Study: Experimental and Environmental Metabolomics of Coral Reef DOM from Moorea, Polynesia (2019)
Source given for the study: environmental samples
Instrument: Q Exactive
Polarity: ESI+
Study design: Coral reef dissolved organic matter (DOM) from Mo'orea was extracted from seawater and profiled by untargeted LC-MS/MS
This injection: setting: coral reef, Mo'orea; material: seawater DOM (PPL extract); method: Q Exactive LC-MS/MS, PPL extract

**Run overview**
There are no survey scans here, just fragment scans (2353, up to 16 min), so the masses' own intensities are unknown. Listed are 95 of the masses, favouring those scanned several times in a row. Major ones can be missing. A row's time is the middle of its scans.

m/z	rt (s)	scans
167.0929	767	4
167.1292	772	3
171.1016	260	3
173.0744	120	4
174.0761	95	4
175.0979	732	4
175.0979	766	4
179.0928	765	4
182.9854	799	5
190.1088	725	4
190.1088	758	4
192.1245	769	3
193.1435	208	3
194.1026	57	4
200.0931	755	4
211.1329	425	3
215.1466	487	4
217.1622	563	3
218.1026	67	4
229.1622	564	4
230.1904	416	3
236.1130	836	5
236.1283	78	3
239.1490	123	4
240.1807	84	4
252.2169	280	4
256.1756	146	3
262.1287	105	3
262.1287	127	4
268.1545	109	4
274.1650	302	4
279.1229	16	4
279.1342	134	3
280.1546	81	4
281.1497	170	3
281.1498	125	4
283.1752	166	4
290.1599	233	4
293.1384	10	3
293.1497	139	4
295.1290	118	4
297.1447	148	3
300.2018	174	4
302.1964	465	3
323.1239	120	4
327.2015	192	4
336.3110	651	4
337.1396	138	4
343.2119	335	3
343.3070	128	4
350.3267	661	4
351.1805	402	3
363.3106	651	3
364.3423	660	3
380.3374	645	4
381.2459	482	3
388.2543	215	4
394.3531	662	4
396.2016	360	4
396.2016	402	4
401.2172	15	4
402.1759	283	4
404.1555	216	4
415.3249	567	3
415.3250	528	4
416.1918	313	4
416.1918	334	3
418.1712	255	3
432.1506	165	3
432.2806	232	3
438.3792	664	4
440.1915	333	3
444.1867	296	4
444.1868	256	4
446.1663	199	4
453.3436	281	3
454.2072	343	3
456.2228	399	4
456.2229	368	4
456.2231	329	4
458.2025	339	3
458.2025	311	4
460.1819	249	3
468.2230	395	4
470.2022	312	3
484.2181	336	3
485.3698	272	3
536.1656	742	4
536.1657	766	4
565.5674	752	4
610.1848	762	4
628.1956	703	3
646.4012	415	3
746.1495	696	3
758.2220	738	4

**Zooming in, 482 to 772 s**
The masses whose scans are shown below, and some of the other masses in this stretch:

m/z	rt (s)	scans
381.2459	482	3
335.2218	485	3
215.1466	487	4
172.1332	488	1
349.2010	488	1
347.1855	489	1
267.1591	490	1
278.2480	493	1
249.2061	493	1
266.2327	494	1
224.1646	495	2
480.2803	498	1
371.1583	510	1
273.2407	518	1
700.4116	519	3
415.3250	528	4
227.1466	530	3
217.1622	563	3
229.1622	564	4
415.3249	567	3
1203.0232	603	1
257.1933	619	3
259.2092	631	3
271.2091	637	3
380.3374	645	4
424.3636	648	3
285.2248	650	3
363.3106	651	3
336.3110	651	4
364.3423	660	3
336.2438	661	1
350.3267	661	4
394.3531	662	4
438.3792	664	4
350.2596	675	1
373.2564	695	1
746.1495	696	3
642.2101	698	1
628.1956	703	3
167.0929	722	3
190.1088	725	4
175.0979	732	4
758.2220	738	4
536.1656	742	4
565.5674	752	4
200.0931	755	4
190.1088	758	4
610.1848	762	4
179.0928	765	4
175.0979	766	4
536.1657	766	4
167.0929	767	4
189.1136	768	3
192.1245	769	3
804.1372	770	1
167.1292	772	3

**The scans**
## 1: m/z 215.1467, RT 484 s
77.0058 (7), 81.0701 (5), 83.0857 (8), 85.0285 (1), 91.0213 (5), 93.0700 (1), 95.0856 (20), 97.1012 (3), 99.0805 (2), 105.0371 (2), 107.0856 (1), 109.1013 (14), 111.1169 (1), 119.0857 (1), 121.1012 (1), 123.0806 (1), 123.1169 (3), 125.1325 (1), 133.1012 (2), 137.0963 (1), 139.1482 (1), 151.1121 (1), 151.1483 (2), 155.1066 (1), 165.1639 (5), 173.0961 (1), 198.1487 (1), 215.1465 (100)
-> Likely formula C12H22OS ([M+H]+, ion C12H23OS+).
Assigned peaks: 77.0058: C2H5OS+; 81.0701: C6H9+; 83.0857: C6H11+; 91.0213: C3H7OS+; 93.0700: C7H9+; 95.0856: C7H11+; 97.1012: C7H13+; 99.0805: C6H11O+; 105.0371: C4H9OS+; 107.0856: C8H11+; 109.1013: C8H13+; 111.1169: C8H15+; 121.1012: C9H13+; 123.0806: C8H11O+; 123.1169: C9H15+ loss of C3H8OS; 125.1325: C9H17+ loss of C3H6OS; 133.1012: C10H13+; 151.1121: C10H15O+; 151.1483: C11H19+ loss of CH4OS; 165.1639: C12H21+ loss of H2OS; 215.1465: C12H23OS+ precursor

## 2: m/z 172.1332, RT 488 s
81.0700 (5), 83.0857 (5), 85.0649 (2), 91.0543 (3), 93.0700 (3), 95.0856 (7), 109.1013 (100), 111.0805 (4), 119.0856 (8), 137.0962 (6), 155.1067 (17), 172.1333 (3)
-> Likely formula C9H14O2 ([M+NH4]+, ion C9H18NO2+).
Assigned peaks: 81.0700: C6H9+ loss of C3H9NO2; 83.0857: C6H11+ loss of C3H7NO2; 95.0856: C7H11+ loss of C2H7NO2; 109.1013: C8H13+ loss of CH5NO2; 119.0856: C9H11+ loss of 2 H2O + NH3; 137.0962: C9H13O+ loss of H2O + NH3; 155.1067: C9H15O2+ loss of NH3; 172.1333: C9H18NO2+ precursor

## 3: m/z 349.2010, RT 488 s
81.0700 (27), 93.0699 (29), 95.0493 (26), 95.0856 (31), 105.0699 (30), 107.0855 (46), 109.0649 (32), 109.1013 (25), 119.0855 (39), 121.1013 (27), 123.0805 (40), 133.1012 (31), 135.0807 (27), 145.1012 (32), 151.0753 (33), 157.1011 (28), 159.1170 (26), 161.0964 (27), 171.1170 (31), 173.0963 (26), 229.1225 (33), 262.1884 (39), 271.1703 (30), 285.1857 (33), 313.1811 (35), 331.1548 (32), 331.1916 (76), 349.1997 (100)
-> Likely formula C20H28O5 ([M+H]+, ion C20H29O5+).
Assigned peaks: 81.0700: C6H9+; 93.0699: C7H9+; 95.0493: C6H7O+; 95.0856: C7H11+; 105.0699: C8H9+; 107.0855: C8H11+; 109.0649: C7H9O+; 109.1013: C8H13+; 119.0855: C9H11+; 121.1013: C9H13+; 123.0805: C8H11O+; 133.1012: C10H13+; 135.0807: C9H11O+; 145.1012: C11H13+; 151.0753: C9H11O2+; 157.1011: C12H13+; 159.1170: C12H15+; 161.0964: C11H13O+; 171.1170: C13H15+; 173.0963: C12H13O+; 229.1225: C15H17O2+; 271.1703: C18H23O2+ loss of C2H6O3; 285.1857: C19H25O2+ loss of CH2O2 + H2O; 313.1811: C20H25O3+ loss of 2 H2O; 331.1916: C20H27O4+ loss of H2O; 349.1997: C20H29O5+ precursor

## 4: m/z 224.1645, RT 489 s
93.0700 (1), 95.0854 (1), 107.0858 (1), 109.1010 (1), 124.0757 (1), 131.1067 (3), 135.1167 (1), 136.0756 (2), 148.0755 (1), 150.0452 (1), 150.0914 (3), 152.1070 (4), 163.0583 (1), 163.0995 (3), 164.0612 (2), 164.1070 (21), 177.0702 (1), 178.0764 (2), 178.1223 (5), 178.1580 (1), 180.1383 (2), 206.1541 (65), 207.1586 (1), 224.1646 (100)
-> Composition C13H22NO2+; not identified further.
Assigned peaks: 131.1067: C7H15O2+ loss of C6H7N; 150.0914: C9H12NO+ loss of C4H10O; 152.1070: C9H14NO+ loss of C4H8O; 164.1070: C10H14NO+ loss of C3H8O; 178.1223: C11H16NO+ loss of C2H6O; 206.1541: C13H20NO+ loss of H2O; 224.1646: C13H22NO2+ precursor

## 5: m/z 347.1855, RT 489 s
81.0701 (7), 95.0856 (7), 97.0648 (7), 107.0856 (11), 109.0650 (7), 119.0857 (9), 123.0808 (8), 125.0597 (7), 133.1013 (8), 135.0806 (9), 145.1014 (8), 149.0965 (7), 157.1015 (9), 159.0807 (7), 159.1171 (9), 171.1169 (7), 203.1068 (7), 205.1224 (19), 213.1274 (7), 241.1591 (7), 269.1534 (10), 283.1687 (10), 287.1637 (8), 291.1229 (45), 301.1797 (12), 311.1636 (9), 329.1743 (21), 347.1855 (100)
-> Composition C20H27O5+; not identified further.
Assigned peaks: 81.0701: C6H9+; 95.0856: C7H11+; 97.0648: C6H9O+; 107.0856: C8H11+; 109.0650: C7H9O+; 119.0857: C9H11+; 123.0808: C8H11O+; 125.0597: C7H9O2+; 133.1013: C10H13+; 135.0806: C9H11O+; 145.1014: C11H13+; 149.0965: C10H13O+; 157.1015: C12H13+; 159.0807: C11H11O+; 159.1171: C12H15+; 171.1169: C13H15+; 203.1068: C13H15O2+; 205.1224: C13H17O2+; 213.1274: C15H17O+; 241.1591: C17H21O+; 269.1534: C18H21O2+ loss of C2H6O3; 283.1687: C19H23O2+ loss of CH2O2 + H2O; 287.1637: C18H23O3+ loss of C2H4O2; 291.1229: C16H19O5+ loss of C4H8; 301.1797: C19H25O3+ loss of CH2O2; 311.1636: C20H23O3+ loss of 2 H2O; 329.1743: C20H25O4+ loss of H2O; 347.1855: C20H27O5+ precursor

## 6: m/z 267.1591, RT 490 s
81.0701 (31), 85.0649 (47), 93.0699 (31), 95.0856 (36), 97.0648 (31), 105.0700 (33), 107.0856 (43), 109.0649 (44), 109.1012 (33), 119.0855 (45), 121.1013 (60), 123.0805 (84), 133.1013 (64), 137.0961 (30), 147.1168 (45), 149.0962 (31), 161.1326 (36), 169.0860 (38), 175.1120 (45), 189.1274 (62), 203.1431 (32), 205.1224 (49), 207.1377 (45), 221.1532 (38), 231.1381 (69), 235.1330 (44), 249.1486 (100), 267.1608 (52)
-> Composition C15H23O4+; not identified further.
Assigned peaks: 81.0701: C6H9+; 85.0649: C5H9O+; 93.0699: C7H9+; 95.0856: C7H11+; 97.0648: C6H9O+; 105.0700: C8H9+; 107.0856: C8H11+; 109.0649: C7H9O+; 109.1012: C8H13+; 119.0855: C9H11+; 121.1013: C9H13+; 123.0805: C8H11O+; 133.1013: C10H13+; 137.0961: C9H13O+; 147.1168: C11H15+; 149.0962: C10H13O+; 161.1326: C12H17+; 169.0860: C9H13O3+ loss of C6H10O; 175.1120: C12H15O+ loss of C3H8O3; 189.1274: C13H17O+ loss of C2H6O3; 203.1431: C14H19O+ loss of CH2O2 + H2O; 205.1224: C13H17O2+ loss of C2H6O2; 207.1377: C13H19O2+ loss of C2H4O2; 221.1532: C14H21O2+ loss of CH2O2; 231.1381: C15H19O2+ loss of 2 H2O; 235.1330: C14H19O3+ loss of CH4O; 249.1486: C15H21O3+ loss of H2O; 267.1608: C15H23O4+ precursor

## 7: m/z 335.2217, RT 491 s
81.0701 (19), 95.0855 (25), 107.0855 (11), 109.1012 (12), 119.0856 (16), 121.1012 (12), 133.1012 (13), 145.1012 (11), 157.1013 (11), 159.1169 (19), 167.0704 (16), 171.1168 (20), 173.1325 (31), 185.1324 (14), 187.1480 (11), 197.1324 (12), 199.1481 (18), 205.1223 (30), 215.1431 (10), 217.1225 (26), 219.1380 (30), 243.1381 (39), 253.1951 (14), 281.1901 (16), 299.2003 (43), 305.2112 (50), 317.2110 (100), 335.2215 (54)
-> Composition C20H31O4+; not identified further.
Assigned peaks: 81.0701: C6H9+; 95.0855: C7H11+; 107.0855: C8H11+; 109.1012: C8H13+; 119.0856: C9H11+; 121.1012: C9H13+; 133.1012: C10H13+; 145.1012: C11H13+; 157.1013: C12H13+; 159.1169: C12H15+; 167.0704: C9H11O3+; 171.1168: C13H15+; 173.1325: C13H17+; 185.1324: C14H17+; 187.1480: C14H19+; 199.1481: C15H19+; 205.1223: C13H17O2+; 215.1431: C15H19O+; 217.1225: C14H17O2+; 219.1380: C14H19O2+; 253.1951: C19H25+; 281.1901: C20H25O+ loss of 3 H2O; 299.2003: C20H27O2+ loss of 2 H2O; 305.2112: C19H29O3+ loss of CH2O; 317.2110: C20H29O3+ loss of H2O; 335.2215: C20H31O4+ precursor

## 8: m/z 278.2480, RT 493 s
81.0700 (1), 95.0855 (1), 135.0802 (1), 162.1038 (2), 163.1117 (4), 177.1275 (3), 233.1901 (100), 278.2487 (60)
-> Composition C18H32NO+; not identified further. Class: Benzene and substituted derivatives.
Assigned peaks: 163.1117: C11H15O+; 233.1901: C16H25O+ loss of C2H7N; 278.2487: C18H32NO+ precursor

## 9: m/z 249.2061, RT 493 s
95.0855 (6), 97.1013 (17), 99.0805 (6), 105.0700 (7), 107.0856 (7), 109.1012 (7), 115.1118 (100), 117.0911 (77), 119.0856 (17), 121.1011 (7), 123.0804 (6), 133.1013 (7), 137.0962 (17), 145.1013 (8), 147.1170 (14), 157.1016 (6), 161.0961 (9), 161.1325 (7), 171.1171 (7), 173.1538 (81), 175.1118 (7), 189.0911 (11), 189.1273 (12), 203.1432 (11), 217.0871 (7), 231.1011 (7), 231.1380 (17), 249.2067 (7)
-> Likely formula C13H28O4 ([M+H]+, ion C13H29O4+).
Assigned peaks: 95.0855: C7H11+; 97.1013: C7H13+; 99.0805: C6H11O+; 105.0700: C8H9+; 107.0856: C8H11+; 109.1012: C8H13+; 115.1118: C7H15O+; 117.0911: C6H13O2+; 119.0856: C9H11+; 121.1011: C9H13+; 123.0804: C8H11O+; 133.1013: C10H13+; 147.1170: C11H15+; 161.1325: C12H17+; 173.1538: C10H21O2+ loss of C3H8O2; 249.2067: C13H29O4+ precursor

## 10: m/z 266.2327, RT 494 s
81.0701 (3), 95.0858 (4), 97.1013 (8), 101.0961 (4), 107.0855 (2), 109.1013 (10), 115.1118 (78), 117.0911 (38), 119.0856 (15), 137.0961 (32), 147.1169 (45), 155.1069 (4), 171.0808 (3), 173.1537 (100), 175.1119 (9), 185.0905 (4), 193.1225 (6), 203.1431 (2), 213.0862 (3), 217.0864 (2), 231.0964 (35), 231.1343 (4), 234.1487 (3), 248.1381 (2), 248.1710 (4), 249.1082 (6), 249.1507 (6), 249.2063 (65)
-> Appears at about the same time as scan 9, and the two masses fit one molecule, C13H28O4, as [M+H]+ there and [M+NH4]+ here. [M+NH4]+ of C13H28O4; best candidate, uncertain: Tri(propylene glycol) butyl ether, CCCCOCC(C)OCC(C)OCC(C)O.
Ranked candidates for C13H28O4 [M+NH4]+: Tri(propylene glycol) butyl ether, CCCCOCC(C)OCC(C)OCC(C)O: 0.67; 3-[3-(3-butoxypropoxy)propoxy]propan-1-ol, CCCCOCCCOCCCOCCCO: 0.08; other: 0.25
Assigned peaks: 95.0858: C7H11+; 97.1013: C7H13+; 101.0961: C6H13O+; 109.1013: C8H13+; 115.1118: C7H15O+; 117.0911: C6H13O2+; 119.0856: C9H11+; 137.0961: C9H13O+; 173.1537: C10H21O2+; 249.2063: C13H29O4+ loss of NH3

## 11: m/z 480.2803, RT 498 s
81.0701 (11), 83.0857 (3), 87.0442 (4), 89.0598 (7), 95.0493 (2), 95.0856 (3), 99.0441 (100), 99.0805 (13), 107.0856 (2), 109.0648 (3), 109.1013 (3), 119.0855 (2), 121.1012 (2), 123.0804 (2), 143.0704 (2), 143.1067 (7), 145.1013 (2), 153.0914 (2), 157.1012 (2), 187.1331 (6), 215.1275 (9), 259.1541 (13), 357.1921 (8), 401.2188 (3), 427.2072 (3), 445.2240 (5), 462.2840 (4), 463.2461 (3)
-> Likely formula C22H38O10 ([M+NH4]+, ion C22H42NO10+).
Assigned peaks: 81.0701: C6H9+; 89.0598: C4H9O2+; 99.0441: C5H7O2+; 99.0805: C6H11O+; 143.1067: C8H15O2+; 187.1331: C10H19O3+; 215.1275: C11H19O4+; 259.1541: C13H23O5+

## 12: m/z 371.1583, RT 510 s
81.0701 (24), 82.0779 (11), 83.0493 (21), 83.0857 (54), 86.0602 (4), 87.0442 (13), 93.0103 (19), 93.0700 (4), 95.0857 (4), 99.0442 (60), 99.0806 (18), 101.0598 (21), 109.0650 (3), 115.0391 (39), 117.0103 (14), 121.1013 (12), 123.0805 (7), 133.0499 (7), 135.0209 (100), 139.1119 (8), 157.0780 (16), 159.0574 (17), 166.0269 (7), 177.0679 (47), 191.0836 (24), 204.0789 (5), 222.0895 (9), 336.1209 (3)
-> By mass alone: 139.1119 C9H15O+, 123.0805 C8H11O+, 121.1013 C9H13+, 115.0391 C5H7O3+, 101.0598 C5H9O2+, 99.0806 C6H11O+, 99.0442 C5H7O2+, 87.0442 C4H7O2+, 83.0857 C6H11+, 83.0493 C5H7O+, 81.0701 C6H9+.

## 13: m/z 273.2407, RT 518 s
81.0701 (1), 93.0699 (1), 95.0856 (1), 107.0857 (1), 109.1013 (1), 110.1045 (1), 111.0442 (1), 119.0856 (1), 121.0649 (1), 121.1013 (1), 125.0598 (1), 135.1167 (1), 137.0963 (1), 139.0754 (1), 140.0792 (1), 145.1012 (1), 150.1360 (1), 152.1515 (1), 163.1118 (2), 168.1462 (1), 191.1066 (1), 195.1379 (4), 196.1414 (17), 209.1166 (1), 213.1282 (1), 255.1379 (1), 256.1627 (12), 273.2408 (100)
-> No annotation.

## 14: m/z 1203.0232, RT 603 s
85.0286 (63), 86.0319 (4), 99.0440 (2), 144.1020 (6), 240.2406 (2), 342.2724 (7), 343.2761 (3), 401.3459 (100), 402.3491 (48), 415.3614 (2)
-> By mass alone: 144.1020 C7H14NO2+, 85.0286 C4H5O2+.

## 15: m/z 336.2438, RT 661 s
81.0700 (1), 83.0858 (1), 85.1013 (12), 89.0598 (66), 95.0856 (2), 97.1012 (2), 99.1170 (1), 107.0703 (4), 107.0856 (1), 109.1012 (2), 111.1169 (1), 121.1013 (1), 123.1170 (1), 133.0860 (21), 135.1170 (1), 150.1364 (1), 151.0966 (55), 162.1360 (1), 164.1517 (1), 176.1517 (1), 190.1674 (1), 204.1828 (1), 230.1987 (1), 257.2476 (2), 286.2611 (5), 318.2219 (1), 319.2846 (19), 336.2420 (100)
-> By mass alone: 133.0860 C6H13O3+, 107.0703 C4H11O3+, 89.0598 C4H9O2+, 85.1013 C6H13+. Possible markers: 133.0860 (polyethylene glycol unit), 89.0598 (polyethylene glycol unit).

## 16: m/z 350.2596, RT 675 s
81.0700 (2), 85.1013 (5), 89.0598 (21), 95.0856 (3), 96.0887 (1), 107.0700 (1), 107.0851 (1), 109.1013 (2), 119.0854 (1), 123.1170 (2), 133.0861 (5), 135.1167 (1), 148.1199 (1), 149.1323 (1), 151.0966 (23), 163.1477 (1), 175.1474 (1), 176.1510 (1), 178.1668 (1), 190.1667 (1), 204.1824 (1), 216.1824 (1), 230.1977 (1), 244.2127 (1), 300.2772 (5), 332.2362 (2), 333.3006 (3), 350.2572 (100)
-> By mass alone: 133.0861 C6H13O3+, 123.1170 C9H15+, 109.1013 C8H13+, 107.0700 C4H11O3+, 95.0856 C7H11+, 89.0598 C4H9O2+, 85.1013 C6H13+, 81.0700 C6H9+. Possible markers: 133.0861 (polyethylene glycol unit), 89.0598 (polyethylene glycol unit).

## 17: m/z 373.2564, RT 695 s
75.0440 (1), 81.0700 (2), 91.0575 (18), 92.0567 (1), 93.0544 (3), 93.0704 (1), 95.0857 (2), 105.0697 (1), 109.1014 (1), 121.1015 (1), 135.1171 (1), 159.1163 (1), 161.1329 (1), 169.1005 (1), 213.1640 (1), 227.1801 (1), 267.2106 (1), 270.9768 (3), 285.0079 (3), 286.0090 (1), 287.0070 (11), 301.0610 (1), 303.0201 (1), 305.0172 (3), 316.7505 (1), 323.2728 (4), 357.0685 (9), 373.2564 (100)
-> By mass alone: 159.1163 C12H15+, 135.1171 C10H15+, 95.0857 C7H11+, 93.0544 C3H9O3+, 81.0700 C6H9+, 75.0440 C3H7O2+.

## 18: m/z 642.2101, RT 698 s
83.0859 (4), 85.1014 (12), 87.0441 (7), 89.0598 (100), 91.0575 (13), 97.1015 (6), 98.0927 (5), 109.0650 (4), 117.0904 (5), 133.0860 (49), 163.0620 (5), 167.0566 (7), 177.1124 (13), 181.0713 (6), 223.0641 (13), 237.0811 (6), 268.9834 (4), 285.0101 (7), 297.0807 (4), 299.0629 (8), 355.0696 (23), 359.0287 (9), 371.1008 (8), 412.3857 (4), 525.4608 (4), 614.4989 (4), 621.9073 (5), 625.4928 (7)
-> By mass alone: 167.0566 C6H7N4O2+, 133.0860 C6H13O3+, 97.1015 C7H13+, 89.0598 C4H9O2+, 87.0441 C4H7O2+, 85.1014 C6H13+. Possible markers: 133.0860 (polyethylene glycol unit), 89.0598 (polyethylene glycol unit).

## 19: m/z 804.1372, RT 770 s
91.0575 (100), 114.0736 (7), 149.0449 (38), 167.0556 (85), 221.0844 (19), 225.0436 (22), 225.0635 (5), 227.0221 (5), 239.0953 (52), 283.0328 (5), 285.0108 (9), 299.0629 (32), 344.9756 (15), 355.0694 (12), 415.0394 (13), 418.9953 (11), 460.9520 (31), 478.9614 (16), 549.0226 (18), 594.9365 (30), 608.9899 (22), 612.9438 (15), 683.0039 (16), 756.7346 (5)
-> Reads as siloxane background ion.

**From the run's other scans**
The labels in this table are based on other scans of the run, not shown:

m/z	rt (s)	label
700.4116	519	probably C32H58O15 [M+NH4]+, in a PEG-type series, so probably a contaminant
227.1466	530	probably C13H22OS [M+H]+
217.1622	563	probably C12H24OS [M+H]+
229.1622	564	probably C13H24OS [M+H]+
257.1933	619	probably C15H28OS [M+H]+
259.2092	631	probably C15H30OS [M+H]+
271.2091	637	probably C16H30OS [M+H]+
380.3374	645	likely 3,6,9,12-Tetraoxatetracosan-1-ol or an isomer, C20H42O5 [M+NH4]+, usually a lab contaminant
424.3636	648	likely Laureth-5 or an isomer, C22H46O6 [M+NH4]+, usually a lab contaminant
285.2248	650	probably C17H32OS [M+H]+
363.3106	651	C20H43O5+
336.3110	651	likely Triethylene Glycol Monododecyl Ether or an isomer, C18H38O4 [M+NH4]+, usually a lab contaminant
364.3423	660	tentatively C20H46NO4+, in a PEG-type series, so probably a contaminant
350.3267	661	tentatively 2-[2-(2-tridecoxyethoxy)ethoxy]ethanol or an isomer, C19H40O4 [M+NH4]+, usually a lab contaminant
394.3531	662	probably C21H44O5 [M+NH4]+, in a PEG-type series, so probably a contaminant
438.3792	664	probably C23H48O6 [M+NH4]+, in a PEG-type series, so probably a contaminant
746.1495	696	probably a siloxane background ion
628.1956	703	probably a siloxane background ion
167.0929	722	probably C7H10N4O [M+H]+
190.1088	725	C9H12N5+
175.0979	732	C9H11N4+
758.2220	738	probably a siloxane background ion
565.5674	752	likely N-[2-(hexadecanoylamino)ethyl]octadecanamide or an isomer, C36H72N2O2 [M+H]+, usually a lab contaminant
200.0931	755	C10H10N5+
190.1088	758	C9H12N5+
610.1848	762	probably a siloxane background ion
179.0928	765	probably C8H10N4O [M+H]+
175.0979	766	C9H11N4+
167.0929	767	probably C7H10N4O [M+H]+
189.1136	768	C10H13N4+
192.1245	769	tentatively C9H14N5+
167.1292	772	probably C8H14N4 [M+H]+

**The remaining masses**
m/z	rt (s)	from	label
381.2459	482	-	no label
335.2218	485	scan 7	C20H31O4+
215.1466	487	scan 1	probably C12H22OS [M+H]+
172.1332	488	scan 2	probably C9H14O2 [M+NH4]+
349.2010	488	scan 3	probably C20H28O5 [M+H]+
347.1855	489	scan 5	C20H27O5+
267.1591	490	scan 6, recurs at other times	C15H23O4+ (perhaps background, or a peak's tail)
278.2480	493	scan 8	C18H32NO+
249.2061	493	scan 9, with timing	probably [M+H]+ of the molecule that gives 266.2327 (tentatively Tri(propylene glycol) butyl ether), usually a lab contaminant
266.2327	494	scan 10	tentatively Tri(propylene glycol) butyl ether, C13H28O4 [M+NH4]+, usually a lab contaminant
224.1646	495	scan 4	C13H22NO2+
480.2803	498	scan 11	probably C22H38O10 [M+NH4]+, in a PEG-type series, so probably a contaminant
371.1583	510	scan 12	no label
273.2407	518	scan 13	no label
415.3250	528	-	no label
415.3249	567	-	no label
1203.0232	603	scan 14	no label
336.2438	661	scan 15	no label
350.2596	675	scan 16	no label
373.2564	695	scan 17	no label
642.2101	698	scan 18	no label
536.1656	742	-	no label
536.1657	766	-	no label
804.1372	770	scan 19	probably a siloxane background ion

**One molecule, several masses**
- At 494 s, 2 masses probably come from one molecule, tentatively Tri(propylene glycol) butyl ether (C13H28O4), usually a lab contaminant: 266.2327 [M+NH4]+ and 249.2061 [M+H]+.